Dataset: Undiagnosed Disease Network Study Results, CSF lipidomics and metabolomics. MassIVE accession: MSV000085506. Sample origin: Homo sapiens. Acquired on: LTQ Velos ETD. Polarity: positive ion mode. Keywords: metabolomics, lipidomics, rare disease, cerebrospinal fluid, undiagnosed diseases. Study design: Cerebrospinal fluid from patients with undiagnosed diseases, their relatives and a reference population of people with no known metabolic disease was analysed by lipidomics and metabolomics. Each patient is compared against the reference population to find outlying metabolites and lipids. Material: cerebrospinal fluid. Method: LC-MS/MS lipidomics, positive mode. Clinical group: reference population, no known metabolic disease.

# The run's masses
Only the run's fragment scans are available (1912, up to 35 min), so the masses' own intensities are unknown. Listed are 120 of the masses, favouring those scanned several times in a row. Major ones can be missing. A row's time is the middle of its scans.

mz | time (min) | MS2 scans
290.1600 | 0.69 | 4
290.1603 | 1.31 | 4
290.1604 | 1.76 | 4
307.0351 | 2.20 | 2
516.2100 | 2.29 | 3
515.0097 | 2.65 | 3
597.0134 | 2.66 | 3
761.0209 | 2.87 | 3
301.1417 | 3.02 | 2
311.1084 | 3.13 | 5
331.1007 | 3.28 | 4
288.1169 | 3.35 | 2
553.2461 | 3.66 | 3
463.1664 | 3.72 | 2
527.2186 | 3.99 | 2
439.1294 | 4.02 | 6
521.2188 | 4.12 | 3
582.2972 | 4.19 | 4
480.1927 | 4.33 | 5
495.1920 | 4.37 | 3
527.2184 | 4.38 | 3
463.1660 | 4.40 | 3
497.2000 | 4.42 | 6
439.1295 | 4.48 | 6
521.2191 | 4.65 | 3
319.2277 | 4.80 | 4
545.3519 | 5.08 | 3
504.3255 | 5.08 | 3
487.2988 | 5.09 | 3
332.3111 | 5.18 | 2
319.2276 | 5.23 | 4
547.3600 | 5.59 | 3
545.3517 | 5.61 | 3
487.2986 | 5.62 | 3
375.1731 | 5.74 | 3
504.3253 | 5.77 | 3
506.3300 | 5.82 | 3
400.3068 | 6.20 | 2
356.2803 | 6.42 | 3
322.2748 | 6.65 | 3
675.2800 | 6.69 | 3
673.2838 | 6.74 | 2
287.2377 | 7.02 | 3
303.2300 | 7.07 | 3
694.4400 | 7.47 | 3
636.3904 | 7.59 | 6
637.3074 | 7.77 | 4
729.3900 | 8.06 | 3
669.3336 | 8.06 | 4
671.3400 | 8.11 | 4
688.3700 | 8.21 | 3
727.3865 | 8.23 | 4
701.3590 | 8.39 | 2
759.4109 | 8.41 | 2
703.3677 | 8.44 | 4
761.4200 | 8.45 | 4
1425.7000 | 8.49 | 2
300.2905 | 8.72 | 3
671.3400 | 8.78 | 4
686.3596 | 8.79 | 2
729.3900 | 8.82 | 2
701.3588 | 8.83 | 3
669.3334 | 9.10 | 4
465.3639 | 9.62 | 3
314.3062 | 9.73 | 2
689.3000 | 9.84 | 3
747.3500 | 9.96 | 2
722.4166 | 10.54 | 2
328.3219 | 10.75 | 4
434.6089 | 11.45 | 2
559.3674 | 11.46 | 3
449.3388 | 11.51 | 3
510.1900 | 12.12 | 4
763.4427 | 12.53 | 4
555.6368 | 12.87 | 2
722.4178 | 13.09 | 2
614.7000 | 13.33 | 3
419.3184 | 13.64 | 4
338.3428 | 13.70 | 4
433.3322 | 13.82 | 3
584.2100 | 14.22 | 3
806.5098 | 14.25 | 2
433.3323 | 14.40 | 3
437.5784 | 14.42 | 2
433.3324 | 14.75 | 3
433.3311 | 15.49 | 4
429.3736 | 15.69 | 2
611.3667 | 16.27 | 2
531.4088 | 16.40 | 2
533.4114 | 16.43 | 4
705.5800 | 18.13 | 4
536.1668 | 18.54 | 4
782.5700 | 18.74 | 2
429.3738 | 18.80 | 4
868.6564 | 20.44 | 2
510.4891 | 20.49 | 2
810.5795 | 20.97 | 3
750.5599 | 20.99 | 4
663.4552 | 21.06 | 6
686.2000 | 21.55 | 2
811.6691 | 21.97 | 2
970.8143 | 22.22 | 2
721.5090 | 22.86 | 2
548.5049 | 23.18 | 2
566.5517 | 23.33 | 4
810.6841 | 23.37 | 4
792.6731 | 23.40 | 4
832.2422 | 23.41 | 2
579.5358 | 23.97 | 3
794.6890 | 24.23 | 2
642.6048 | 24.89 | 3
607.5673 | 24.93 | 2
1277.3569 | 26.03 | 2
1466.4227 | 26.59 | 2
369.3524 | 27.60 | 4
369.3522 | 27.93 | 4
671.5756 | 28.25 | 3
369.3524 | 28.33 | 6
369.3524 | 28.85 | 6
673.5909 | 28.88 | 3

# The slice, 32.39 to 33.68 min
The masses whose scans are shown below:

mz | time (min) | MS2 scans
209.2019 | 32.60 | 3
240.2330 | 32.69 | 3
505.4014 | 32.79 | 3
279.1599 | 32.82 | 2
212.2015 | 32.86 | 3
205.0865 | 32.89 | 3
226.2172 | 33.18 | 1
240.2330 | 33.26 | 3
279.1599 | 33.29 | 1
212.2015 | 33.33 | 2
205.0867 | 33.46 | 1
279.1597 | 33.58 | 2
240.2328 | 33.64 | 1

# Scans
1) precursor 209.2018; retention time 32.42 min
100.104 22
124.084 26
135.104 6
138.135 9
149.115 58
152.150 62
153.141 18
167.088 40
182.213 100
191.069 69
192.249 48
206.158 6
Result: Best ion formula, uncertain: C13H25N2+. This scan alone may not settle the call.

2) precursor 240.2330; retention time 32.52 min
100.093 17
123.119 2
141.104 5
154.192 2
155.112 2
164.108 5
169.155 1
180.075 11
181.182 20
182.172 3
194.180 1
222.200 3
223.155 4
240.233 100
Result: Best ion formula, uncertain: C15H30NO+. This scan alone may not settle the call.

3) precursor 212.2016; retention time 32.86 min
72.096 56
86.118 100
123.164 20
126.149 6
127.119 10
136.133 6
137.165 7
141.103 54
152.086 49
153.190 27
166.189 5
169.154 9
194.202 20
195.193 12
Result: Best ion formula, uncertain: C13H26NO+.

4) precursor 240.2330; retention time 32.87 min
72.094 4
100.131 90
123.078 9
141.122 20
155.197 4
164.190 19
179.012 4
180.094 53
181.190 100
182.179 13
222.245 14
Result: Best ion formula, uncertain: C15H30NO+. This scan alone may not settle the call.

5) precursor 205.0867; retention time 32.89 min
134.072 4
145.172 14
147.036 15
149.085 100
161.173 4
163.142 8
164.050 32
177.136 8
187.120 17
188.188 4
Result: Best ion formula, uncertain: C12H13O3+. This scan alone may not settle the call. Some main peaks are unassigned, so the spectrum may be mixed.

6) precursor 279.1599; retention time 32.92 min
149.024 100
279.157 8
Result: C16H23O4+; most likely C16H22O4 as [M+H]+. No structure assigned. Likely class: Benzene and substituted derivatives.
Structure candidates for C16H22O4 [M+H]+, most likely first: Dibutyl phthalate, CCCCOC(=O)c1ccccc1C(=O)OCCCC: 0.34; Octyl hydrogen phthalate, CCCCCCCCOC(=O)c1ccccc1C(=O)O: 0.07; Diisobutyl phthalate, CC(C)COC(=O)c1ccccc1C(=O)OCC(C)C: 0.06; none of these: 0.53
Peaks: m/z 279.157 C16H23O4+ precursor; m/z 149.024 C8H5O3+

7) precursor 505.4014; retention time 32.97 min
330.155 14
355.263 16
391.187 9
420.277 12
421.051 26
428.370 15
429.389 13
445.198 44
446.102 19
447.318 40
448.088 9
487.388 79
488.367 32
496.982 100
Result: Best ion formula, uncertain: C30H53N2O4+.

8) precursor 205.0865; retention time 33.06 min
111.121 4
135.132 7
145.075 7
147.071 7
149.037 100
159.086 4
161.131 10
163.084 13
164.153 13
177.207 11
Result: Composition C12H13O3+; not identified further. This scan alone may not settle the call.

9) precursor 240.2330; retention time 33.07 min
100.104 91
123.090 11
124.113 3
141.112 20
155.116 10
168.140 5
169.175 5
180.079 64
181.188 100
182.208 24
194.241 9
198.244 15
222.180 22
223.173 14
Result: Best ion formula, uncertain: C15H30NO+. This scan alone may not settle the call.

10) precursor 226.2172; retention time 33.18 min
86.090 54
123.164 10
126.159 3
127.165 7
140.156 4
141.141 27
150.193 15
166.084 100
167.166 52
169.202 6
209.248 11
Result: Best ion formula, uncertain: C14H28NO+. This scan alone may not settle the call.

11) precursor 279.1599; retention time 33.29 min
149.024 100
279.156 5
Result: C16H23O4+; most likely C16H22O4 as [M+H]+. No structure assigned.
Structure candidates for C16H22O4 [M+H]+, most likely first: Dibutyl phthalate, CCCCOC(=O)c1ccccc1C(=O)OCCCC: 0.34; Diisobutyl phthalate, CC(C)COC(=O)c1ccccc1C(=O)OCC(C)C: 0.06; Octyl hydrogen phthalate, CCCCCCCCOC(=O)c1ccccc1C(=O)O: 0.06; none of these: 0.54
Peaks: m/z 149.024 C8H5O3+

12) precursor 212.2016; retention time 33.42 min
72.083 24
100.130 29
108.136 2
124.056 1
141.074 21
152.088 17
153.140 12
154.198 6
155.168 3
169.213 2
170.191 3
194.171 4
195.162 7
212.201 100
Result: Best ion formula, uncertain: C13H26NO+. This scan alone may not settle the call.

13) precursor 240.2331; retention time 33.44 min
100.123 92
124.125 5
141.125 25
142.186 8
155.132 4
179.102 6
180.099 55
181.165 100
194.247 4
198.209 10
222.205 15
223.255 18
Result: Best ion formula, uncertain: C15H30NO+. This scan alone may not settle the call.

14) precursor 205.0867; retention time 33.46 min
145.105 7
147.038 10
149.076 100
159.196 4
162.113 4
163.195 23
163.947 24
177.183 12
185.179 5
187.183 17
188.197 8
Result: Best ion formula, uncertain: C12H13O3+. This scan alone may not settle the call.

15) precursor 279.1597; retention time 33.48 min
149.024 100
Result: Tentatively Dibutyl phthalate, CCCCOC(=O)c1ccccc1C(=O)OCCCC or a related isomer (C16H22O4, [M+H]+).
Peaks: m/z 149.024 C8H5O3+

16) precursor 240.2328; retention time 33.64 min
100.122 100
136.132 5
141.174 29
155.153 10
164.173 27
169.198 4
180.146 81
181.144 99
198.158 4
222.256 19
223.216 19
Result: Best ion formula, uncertain: C15H30NO+. This scan alone may not settle the call.

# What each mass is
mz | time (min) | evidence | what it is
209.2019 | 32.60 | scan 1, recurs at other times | tentatively C13H25N2+ (perhaps background, or a peak's tail)
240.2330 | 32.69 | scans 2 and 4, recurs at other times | tentatively C15H30NO+ (perhaps background, or a peak's tail)
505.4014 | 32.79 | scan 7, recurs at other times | tentatively C30H53N2O4+ (perhaps background, or a peak's tail)
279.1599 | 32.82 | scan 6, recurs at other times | probably C16H22O4 [M+H]+ (perhaps background, or a peak's tail)
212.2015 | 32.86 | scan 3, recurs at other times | tentatively C13H26NO+ (perhaps background, or a peak's tail)
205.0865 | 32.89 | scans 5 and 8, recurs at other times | tentatively C12H13O3+ (the spectrum may be mixed) (perhaps background, or a peak's tail)
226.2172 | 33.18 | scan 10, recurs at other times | tentatively C14H28NO+ (perhaps background, or a peak's tail)
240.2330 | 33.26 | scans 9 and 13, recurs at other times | tentatively C15H30NO+ (perhaps background, or a peak's tail)
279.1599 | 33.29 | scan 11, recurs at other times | probably C16H22O4 [M+H]+ (perhaps background, or a peak's tail)
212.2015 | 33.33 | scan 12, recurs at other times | tentatively C13H26NO+ (perhaps background, or a peak's tail)
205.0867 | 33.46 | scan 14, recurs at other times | tentatively C12H13O3+ (perhaps background, or a peak's tail)
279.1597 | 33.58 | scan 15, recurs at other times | tentatively Dibutyl phthalate or an isomer, C16H22O4 [M+H]+, usually a lab contaminant (perhaps background, or a peak's tail)
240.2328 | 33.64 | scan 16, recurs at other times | tentatively C15H30NO+ (perhaps background, or a peak's tail)